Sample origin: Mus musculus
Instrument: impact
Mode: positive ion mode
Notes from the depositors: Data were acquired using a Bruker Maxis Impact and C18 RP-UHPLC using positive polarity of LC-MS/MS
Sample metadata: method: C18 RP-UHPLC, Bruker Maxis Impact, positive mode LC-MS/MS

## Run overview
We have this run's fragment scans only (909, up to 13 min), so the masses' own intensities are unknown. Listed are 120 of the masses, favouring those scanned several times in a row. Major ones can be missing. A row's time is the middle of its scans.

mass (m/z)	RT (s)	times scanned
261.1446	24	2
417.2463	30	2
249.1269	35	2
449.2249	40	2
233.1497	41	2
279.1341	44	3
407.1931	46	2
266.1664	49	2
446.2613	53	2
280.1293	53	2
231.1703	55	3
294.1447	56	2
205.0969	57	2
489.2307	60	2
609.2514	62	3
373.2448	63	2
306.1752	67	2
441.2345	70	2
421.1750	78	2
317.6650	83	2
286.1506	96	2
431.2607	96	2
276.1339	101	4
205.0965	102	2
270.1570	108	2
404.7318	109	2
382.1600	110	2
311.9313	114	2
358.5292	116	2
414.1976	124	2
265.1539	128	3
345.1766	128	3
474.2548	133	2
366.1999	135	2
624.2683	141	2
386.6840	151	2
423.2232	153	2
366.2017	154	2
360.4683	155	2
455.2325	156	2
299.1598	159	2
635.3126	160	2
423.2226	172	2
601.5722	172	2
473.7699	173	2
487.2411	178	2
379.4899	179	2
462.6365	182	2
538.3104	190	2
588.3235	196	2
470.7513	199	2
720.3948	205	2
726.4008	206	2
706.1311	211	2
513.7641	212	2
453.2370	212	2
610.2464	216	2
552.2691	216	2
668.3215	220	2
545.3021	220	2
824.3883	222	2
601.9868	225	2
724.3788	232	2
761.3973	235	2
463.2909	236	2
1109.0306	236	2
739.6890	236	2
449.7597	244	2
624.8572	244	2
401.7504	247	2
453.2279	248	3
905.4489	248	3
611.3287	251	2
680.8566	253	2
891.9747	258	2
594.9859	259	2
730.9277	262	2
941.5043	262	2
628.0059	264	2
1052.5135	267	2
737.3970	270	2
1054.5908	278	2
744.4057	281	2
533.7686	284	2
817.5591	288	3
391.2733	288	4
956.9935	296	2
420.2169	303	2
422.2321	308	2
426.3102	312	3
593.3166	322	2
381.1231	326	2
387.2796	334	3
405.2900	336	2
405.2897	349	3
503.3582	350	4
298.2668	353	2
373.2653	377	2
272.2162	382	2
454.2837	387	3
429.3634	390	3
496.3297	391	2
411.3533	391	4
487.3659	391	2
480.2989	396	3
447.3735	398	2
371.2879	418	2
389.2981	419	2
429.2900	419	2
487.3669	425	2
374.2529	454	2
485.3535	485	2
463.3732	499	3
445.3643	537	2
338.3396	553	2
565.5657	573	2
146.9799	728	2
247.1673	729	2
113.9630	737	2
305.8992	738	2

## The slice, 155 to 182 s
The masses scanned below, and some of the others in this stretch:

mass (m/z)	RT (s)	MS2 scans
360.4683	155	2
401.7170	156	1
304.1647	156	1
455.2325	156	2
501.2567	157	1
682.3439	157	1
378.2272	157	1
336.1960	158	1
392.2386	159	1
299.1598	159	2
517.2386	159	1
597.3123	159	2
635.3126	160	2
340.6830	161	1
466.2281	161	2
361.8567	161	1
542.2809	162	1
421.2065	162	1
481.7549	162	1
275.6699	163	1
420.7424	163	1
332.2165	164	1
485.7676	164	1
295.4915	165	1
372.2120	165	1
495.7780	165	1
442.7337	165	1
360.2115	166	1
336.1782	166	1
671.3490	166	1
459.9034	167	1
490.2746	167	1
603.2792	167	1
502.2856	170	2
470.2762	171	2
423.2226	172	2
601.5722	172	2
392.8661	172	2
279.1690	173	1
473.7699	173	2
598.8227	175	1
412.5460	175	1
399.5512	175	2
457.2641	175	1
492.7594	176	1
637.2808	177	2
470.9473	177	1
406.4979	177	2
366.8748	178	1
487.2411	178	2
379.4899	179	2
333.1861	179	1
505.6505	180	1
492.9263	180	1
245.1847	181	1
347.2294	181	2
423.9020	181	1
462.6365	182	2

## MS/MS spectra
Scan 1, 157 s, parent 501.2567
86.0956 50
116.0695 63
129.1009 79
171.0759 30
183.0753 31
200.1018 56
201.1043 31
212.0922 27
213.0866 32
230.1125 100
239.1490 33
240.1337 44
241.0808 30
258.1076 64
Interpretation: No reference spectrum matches. No formula scored well. By mass alone: 116.0695 C5H10NO2+, 86.0956 C5H12N+.

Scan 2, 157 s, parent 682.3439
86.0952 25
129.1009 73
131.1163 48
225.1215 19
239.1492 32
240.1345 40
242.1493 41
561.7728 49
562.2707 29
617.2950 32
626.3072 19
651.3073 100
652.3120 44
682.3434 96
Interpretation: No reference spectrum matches. No formula scored well. By mass alone: 86.0952 C5H12N+.

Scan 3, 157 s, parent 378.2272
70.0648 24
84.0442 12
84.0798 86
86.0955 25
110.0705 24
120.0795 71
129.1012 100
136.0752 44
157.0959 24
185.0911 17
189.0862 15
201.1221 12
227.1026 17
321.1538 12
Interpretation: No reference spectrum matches. No formula scored well. By mass alone: 86.0955 C5H12N+, 84.0798 C5H10N+, 84.0442 C4H6NO+, 70.0648 C4H8N+.

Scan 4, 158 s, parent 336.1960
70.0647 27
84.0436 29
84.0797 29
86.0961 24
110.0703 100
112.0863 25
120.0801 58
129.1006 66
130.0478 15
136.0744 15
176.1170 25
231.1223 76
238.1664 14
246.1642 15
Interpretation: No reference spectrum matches. No formula scored well. By mass alone: 86.0961 C5H12N+, 84.0797 C5H10N+, 84.0436 C4H6NO+, 70.0647 C4H8N+.

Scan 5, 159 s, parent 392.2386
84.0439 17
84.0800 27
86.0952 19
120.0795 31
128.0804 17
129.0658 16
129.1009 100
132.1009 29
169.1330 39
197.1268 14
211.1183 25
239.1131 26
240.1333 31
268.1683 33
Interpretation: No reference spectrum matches. No formula scored well. By mass alone: 86.0952 C5H12N+, 84.0800 C5H10N+, 84.0439 C4H6NO+.

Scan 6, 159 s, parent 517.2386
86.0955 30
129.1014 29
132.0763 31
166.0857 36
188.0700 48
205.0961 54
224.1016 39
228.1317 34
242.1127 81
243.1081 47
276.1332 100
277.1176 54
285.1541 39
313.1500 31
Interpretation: Likely formula C24H32N6O7 ([M+H]+, ion C24H33N6O7+). Estimated probability 0.91. Likely class: Polypeptides. This scan alone may not settle the call.
Fragment ions: 313.1500 = C13H21N4O5+ | 285.1541 = C12H21N4O4+ | 276.1332 = C14H18N3O3+ | 243.1081 = C9H15N4O4+ | 242.1127 = C10H16N3O4+ | 224.1016 = C10H14N3O3+ | 205.0961 = C11H13N2O2+ | 188.0700 = C11H10NO2+ | 166.0857 = C9H12NO2+ | 132.0763 = C4H10N3O2+ | 86.0955 = C5H12N+
Ranked candidates for C24H32N6O7 [M+H]+: CC(NC(=O)CNC(=O)C(CO)NC(=O)C1CCCN1)C(=O)NC(Cc1c[nH]c2ccccc12)C(=O)O (in silico), p=0.21 | other, p=0.79

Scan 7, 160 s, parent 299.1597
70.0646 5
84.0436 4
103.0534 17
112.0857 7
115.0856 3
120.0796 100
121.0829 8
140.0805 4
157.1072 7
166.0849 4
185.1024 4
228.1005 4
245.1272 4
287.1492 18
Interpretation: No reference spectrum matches. Ranked ion formulas (unconfirmed): C14H23N2O5+ 0.10. By mass alone: 112.0857 C5H10N3+, 103.0534 C8H7+.

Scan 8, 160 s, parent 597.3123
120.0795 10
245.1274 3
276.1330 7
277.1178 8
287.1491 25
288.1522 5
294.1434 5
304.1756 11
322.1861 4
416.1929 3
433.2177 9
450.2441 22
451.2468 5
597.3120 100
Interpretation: Likely formula C29H40N8O6 ([M+H]+, ion C29H41N8O6+). Estimated probability 0.89. Likely class: Polypeptides. This scan alone may not settle the call.
Fragment ions: 597.3120 = C29H41N8O6+ (precursor) | 322.1861 = C15H24N5O3+ | 276.1330 = C14H18N3O3+ | 245.1274 = C14H17N2O2+
Ranked candidates for C29H40N8O6 [M+H]+: N=C(N)NCCCC(NC(=O)C(N)Cc1ccccc1)C(=O)NC(CCC(N)=O)C(=O)NC(Cc1ccccc1)C(=O)O (in silico), p=0.19 | other, p=0.81

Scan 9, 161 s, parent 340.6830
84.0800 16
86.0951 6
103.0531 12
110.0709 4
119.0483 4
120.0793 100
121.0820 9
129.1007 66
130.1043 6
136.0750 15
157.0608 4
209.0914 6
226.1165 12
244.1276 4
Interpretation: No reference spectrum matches. No formula scored well. By mass alone: 103.0531 C8H7+, 86.0951 C5H12N+, 84.0800 C5H10N+.

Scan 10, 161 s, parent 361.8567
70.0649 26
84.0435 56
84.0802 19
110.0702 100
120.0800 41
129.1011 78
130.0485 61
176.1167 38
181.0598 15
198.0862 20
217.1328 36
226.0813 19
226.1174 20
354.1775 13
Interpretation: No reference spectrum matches. No formula scored well. By mass alone: 130.0485 C5H8NO3+, 84.0802 C5H10N+, 84.0435 C4H6NO+, 70.0649 C4H8N+.

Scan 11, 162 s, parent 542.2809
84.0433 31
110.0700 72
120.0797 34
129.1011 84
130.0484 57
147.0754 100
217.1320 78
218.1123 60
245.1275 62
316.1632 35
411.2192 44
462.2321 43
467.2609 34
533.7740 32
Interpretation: Likely formula C24H39N5O9 ([M+H]+, ion C24H40N5O9+). This scan alone may not settle the call. Estimated probability 0.72.
Fragment ions: 467.2609 = C23H37N3O7+• | 462.2321 = C22H32N5O6+ | 316.1632 = C17H22N3O3+ | 245.1275 = C14H17N2O2+ | 218.1123 = C8H16N3O4+ | 217.1320 = C13H17N2O+ | 147.0754 = C5H11N2O3+ | 130.0484 = C5H8NO3+ | 110.0700 = C5H8N3+ | 84.0433 = C4H6NO+
Ranked candidates for C24H39N5O9 [M+H]+: CC(C)CC(NC(=O)C(CCC(=O)O)NC(=O)C1CCCN1C(=O)C1CCCN1C(=O)C(N)CO)C(=O)O (in silico), p=0.09 | CCC(C)C(NC(=O)C(CCC(=O)O)NC(=O)C1CCCN1C(=O)C1CCCN1C(=O)C(N)CO)C(=O)O (in silico), p=0.06 | other, p=0.85

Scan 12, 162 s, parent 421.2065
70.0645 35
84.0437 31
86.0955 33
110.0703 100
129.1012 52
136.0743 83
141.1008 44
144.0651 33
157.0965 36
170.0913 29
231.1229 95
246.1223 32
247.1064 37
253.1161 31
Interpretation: Ion formula probably C20H29N4O6+. This scan alone may not settle the call. Estimated probability 0.71.
Fragment ions: 253.1161 = C12H17N2O4+ | 247.1064 = C13H15N2O3+ | 246.1223 = C13H16N3O2+ | 170.0913 = C7H12N3O2+ | 157.0965 = C7H13N2O2+ | 144.0651 = C6H10NO3+ | 141.1008 = C7H13N2O+ | 136.0743 = C8H10NO+ | 110.0703 = C5H8N3+ | 86.0955 = C5H12N+ | 84.0437 = C4H6NO+ | 70.0645 = C4H8N+
Ranked candidates for C20H28N4O6 [M+H]+: CC(N)C(=O)N1CCCC1C(=O)NC(CO)C(=O)NC(Cc1ccccc1)C(=O)O (in silico), p=0.14 | other, p=0.86

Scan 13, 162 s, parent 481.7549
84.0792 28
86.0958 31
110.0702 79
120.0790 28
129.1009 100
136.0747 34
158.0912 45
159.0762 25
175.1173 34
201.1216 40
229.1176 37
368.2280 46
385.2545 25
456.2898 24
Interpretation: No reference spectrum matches. No formula scored well. By mass alone: 86.0958 C5H12N+, 84.0792 C5H10N+.

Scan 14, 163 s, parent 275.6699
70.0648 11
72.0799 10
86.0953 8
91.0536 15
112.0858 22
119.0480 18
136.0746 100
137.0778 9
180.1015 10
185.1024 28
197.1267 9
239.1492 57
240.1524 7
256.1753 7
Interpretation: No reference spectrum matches. No formula scored well. By mass alone: 72.0799 C4H10N+, 70.0648 C4H8N+.

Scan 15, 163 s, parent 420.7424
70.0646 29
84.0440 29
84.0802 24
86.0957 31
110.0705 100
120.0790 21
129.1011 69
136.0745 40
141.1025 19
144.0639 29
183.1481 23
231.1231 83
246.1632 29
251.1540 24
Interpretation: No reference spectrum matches. No formula scored well. By mass alone: 141.1025 C7H13N2O+, 86.0957 C5H12N+, 84.0802 C5H10N+, 84.0440 C4H6NO+, 70.0646 C4H8N+.

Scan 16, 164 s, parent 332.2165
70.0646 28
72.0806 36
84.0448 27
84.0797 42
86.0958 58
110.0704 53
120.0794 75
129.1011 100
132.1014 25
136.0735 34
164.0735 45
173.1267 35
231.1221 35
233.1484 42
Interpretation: Ion formula probably C15H30N3O5+. Estimated probability 0.89.
Fragment ions: 233.1484 = C10H21N2O4+ loss of C5H9NO | 231.1221 = C11H19O5+ | 173.1267 = C8H17N2O2+ | 132.1014 = C6H14NO2+ | 110.0704 = C5H8N3+ | 86.0958 = C5H12N+ | 84.0797 = C5H10N+ | 84.0448 = C4H6NO+ | 72.0806 = C4H10N+ | 70.0646 = C4H8N+
Ranked candidates for C15H29N3O5 [M+H]+: Thr-Val-Leu, CC(C)CC(NC(=O)C(NC(=O)C(N)C(C)O)C(C)C)C(=O)O, p=0.10 | Ser-Ile-Ile, CCC(C)C(NC(=O)C(NC(=O)C(N)CO)C(C)CC)C(=O)O, p=0.10 | Val-Thr-Leu, CC(C)CC(NC(=O)C(NC(=O)C(N)C(C)C)C(C)O)C(=O)O, p=0.09 | Thr-Val-Ile, CCC(C)C(NC(=O)C(NC(=O)C(N)C(C)O)C(C)C)C(=O)O, p=0.04 | Val-Thr-Ile, CCC(C)C(NC(=O)C(NC(=O)C(N)C(C)C)C(C)O)C(=O)O, p=0.03 | other, p=0.64

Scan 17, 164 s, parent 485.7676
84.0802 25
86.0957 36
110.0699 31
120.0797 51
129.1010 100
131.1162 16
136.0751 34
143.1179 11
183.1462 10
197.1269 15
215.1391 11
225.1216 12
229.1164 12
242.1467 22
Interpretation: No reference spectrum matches. No formula scored well. By mass alone: 143.1179 C7H15N2O+, 86.0957 C5H12N+, 84.0802 C5H10N+.

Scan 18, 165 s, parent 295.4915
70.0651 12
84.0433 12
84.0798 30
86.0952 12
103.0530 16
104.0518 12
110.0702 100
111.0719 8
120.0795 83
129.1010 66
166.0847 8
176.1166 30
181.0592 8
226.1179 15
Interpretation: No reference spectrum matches. No formula scored well. By mass alone: 86.0952 C5H12N+, 84.0798 C5H10N+, 84.0433 C4H6NO+, 70.0651 C4H8N+.

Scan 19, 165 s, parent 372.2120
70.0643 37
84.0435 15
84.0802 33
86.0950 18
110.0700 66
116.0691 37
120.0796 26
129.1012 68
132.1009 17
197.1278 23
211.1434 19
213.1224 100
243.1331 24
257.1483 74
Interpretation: Ion formula probably C17H30N3O6+. This scan alone may not settle the call. Estimated probability 0.73.
Fragment ions: 257.1483 = C12H21N2O4+ | 243.1331 = C11H19N2O4+ | 213.1224 = C10H17N2O3+ | 211.1434 = C11H19N2O2+ | 197.1278 = C10H17N2O2+ | 132.1009 = C6H14NO2+ | 116.0691 = C5H10NO2+ | 110.0700 = C5H8N3+ | 86.0950 = C5H12N+ | 84.0802 = C5H10N+ | 84.0435 = C4H6NO+ | 70.0643 = C4H8N+

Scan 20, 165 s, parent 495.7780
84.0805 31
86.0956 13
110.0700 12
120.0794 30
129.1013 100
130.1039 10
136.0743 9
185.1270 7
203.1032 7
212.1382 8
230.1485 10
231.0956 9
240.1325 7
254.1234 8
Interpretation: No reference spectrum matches. No formula scored well. By mass alone: 110.0700 C5H8N3+, 86.0956 C5H12N+, 84.0805 C5H10N+.

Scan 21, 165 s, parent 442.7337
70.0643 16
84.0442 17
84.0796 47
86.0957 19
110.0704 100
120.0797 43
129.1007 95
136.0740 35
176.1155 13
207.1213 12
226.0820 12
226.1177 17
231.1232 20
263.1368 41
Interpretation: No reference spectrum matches. No formula scored well. By mass alone: 86.0957 C5H12N+, 84.0796 C5H10N+, 84.0442 C4H6NO+, 70.0643 C4H8N+.

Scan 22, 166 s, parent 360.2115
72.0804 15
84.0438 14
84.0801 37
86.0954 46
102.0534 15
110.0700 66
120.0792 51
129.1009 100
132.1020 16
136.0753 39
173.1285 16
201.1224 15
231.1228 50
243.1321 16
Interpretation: Likely formula C16H29N3O6 ([M+H]+, ion C16H30N3O6+). This scan alone may not settle the call. Estimated probability 0.73.
Fragment ions: 243.1321 = C11H19N2O4+ | 231.1228 = C11H19O5+ | 201.1224 = C9H17N2O3+ | 173.1285 = C8H17N2O2+ | 136.0753 = C8H10NO+ | 132.1020 = C6H14NO2+ | 110.0700 = C5H8N3+ | 102.0534 = C4H8NO2+ | 86.0954 = C5H12N+ | 84.0801 = C5H10N+ | 84.0438 = C4H6NO+ | 72.0804 = C4H10N+

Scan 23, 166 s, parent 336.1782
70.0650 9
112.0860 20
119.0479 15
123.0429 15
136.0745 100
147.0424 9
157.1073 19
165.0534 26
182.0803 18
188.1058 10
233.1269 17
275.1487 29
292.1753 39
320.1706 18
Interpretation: Ion formula probably C18H26NO5+. This scan alone may not settle the call. Estimated probability 0.73.
Fragment ions: 275.1487 = C16H21NO3+• | 188.1058 = C12H14NO+ | 182.0803 = C9H12NO3+ | 165.0534 = C9H9O3+ | 147.0424 = C9H7O2+ | 136.0745 = C8H10NO+ | 123.0429 = C7H7O2+ | 119.0479 = C8H7O+ | 70.0650 = C4H8N+

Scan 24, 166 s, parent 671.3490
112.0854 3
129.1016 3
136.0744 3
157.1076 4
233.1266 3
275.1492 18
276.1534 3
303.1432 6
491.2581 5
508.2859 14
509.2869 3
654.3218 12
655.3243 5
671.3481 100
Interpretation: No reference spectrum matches. Ranked ion formulas (unconfirmed): C31H51N4O12+ 0.28; C34H52N2NaO10+ 0.09. Mass differences fit NH3 to 654.3218.

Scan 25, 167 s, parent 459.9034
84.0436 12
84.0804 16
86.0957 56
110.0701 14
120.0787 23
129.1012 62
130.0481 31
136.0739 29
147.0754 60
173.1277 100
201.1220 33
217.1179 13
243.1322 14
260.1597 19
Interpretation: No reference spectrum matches. No formula scored well. By mass alone: 110.0701 C5H8N3+, 86.0957 C5H12N+, 84.0804 C5H10N+, 84.0436 C4H6NO+.

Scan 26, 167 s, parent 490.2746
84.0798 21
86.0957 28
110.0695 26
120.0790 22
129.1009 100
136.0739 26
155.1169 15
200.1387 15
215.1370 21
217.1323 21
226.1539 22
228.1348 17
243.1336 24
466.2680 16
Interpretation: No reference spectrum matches. Ranked ion formulas (unconfirmed): C22H40N3O9+ 0.08. By mass alone: 86.0957 C5H12N+, 84.0798 C5H10N+.

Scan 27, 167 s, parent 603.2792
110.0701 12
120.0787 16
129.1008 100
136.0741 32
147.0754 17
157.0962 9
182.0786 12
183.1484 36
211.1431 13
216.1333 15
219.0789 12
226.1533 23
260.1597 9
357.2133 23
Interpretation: Likely formula C25H42N6O9S ([M+H]+, ion C25H43N6O9S+). Estimated probability 0.90. Likely class: Polypeptides. This scan alone may not settle the call.
Fragment ions: 260.1597 = C11H22N3O4+ | 226.1533 = C11H20N3O2+ | 216.1333 = C9H18N3O3+ | 211.1431 = C11H19N2O2+ | 183.1484 = C10H19N2O+ | 157.0962 = C7H13N2O2+ | 147.0754 = C5H11N2O3+ | 136.0741 = C8H10NO+ | 110.0701 = C5H8N3+

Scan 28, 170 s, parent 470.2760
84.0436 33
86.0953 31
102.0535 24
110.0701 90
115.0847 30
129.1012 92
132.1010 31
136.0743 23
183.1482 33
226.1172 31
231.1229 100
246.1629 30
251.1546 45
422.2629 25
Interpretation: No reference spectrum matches. No formula scored well. By mass alone: 115.0847 C5H11N2O+, 110.0701 C5H8N3+, 102.0535 C4H8NO2+, 86.0953 C5H12N+, 84.0436 C4H6NO+.

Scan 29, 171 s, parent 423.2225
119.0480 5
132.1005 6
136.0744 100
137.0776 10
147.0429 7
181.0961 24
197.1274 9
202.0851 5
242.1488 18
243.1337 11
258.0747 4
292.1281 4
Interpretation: [M+H]+ of C20H30N4O6; a weak lead is Tyr-Gln-Leu, CC(C)CC(NC(=O)C(CCC(N)=O)NC(=O)C(N)Cc1ccc(O)cc1)C(=O)O or something close to it. Estimated probability 0.52. Likely class: Carboxylic acids and derivatives.
Fragment ions: 292.1281 = C14H18N3O4+ | 243.1337 = C11H19N2O4+ | 242.1488 = C11H20N3O3+ | 202.0851 = C12H12NO2+ | 197.1274 = C10H17N2O2+ | 181.0961 = C9H13N2O2+ | 147.0429 = C9H7O2+ | 136.0744 = C8H10NO+ | 132.1005 = C6H14NO2+ | 119.0480 = C8H7O+
Ranked candidates for C20H30N4O6 [M+H]+: Tyr-Gln-Leu, CC(C)CC(NC(=O)C(CCC(N)=O)NC(=O)C(N)Cc1ccc(O)cc1)C(=O)O, p=0.34 | Tyr-Gln-Ile, CCC(C)C(NC(=O)C(CCC(N)=O)NC(=O)C(N)Cc1ccc(O)cc1)C(=O)O, p=0.11 | other, p=0.55

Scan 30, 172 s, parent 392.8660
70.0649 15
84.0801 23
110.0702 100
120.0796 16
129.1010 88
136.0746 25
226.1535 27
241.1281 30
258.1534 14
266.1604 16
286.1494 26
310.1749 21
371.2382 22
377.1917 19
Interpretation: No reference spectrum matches. No formula scored well. By mass alone: 84.0801 C5H10N+, 70.0649 C4H8N+.

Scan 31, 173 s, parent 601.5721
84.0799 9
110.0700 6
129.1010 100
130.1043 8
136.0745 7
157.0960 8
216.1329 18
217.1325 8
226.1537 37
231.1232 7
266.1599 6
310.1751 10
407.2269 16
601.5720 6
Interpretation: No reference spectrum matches. No formula scored well. By mass alone: 110.0700 C5H8N3+, 84.0799 C5H10N+.

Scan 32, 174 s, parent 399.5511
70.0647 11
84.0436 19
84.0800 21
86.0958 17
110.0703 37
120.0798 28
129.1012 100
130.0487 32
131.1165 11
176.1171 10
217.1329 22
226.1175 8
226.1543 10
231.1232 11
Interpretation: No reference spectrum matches. No formula scored well. By mass alone: 130.0487 C5H8NO3+, 86.0958 C5H12N+, 84.0800 C5H10N+, 84.0436 C4H6NO+, 70.0647 C4H8N+.

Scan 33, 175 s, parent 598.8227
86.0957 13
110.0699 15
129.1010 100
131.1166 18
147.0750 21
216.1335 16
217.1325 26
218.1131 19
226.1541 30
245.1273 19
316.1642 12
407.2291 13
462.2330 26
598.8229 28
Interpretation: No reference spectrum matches. No formula scored well. By mass alone: 147.0750 C5H11N2O3+, 86.0957 C5H12N+.

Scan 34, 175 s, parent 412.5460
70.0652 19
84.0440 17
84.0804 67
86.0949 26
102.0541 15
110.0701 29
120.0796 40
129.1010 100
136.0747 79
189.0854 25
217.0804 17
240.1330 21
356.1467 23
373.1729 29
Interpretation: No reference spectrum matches. No formula scored well. By mass alone: 110.0701 C5H8N3+, 102.0541 C4H8NO2+, 86.0949 C5H12N+, 84.0804 C5H10N+, 84.0440 C4H6NO+, 70.0652 C4H8N+.

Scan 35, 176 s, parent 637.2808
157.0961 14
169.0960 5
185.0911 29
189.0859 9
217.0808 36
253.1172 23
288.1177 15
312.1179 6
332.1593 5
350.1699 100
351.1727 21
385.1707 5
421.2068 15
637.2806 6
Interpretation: Likely formula C28H40N6O11 ([M+H]+, ion C28H41N6O11+). Estimated probability 0.97. Likely class: Polypeptides.
Fragment ions: 637.2806 = C28H41N6O11+ (precursor) | 350.1699 = C17H24N3O5+ | 332.1593 = C17H22N3O4+ | 312.1179 = C13H18N3O6+ | 288.1177 = C11H18N3O6+ | 185.0911 = C8H13N2O3+ | 169.0960 = C8H13N2O2+ | 157.0961 = C7H13N2O2+
Ranked candidates for C28H40N6O11 [M+H]+: CC(NC(=O)C(CC(=O)O)NC(=O)C(N)C(C)O)C(=O)N1CCCC1C(=O)NC(CO)C(=O)NC(Cc1ccccc1)C(=O)O (in silico), p=0.10 | other, p=0.90

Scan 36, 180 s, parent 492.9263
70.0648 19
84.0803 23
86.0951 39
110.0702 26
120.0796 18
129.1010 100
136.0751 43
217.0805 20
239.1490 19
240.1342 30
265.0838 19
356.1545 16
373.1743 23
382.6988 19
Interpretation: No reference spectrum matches. No formula scored well. By mass alone: 86.0951 C5H12N+, 84.0803 C5H10N+, 70.0648 C4H8N+.

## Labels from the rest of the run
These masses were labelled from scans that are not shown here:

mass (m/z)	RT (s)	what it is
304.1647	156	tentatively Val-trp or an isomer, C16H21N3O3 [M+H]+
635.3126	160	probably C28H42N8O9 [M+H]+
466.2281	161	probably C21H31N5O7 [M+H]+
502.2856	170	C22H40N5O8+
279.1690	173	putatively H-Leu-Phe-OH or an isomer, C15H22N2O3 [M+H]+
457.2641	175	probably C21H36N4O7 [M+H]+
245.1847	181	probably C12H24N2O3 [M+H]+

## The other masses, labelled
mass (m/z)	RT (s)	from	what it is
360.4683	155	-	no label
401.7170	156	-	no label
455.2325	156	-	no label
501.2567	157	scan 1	no label
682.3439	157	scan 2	no label
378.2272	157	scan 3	no label
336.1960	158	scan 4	no label
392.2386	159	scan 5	no label
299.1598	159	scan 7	no label
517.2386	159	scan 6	probably C24H32N6O7 [M+H]+
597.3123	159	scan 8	probably C29H40N8O6 [M+H]+
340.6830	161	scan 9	no label
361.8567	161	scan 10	no label
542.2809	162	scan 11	probably C24H39N5O9 [M+H]+
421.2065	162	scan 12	tentatively C20H29N4O6+
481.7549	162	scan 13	no label
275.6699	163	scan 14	no label
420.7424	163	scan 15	no label
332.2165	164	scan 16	tentatively C15H30N3O5+
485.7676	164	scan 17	no label
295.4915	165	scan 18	no label
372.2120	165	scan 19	tentatively C17H30N3O6+
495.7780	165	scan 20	no label
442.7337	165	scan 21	no label
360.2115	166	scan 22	probably C16H29N3O6 [M+H]+
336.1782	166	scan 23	tentatively C18H26NO5+
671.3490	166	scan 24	no label
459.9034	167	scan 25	no label
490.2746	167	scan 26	no label
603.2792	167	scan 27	probably C25H42N6O9S [M+H]+
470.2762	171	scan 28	no label
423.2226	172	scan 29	tentatively Tyr-Gln-Leu or an isomer, C20H30N4O6 [M+H]+
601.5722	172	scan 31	no label
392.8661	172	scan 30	no label
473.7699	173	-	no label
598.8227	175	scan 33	no label
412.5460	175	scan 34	no label
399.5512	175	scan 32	no label
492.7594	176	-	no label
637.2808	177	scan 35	probably C28H40N6O11 [M+H]+
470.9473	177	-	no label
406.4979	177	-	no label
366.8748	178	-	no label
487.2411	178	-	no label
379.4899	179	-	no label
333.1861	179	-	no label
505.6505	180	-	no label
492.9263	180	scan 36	no label
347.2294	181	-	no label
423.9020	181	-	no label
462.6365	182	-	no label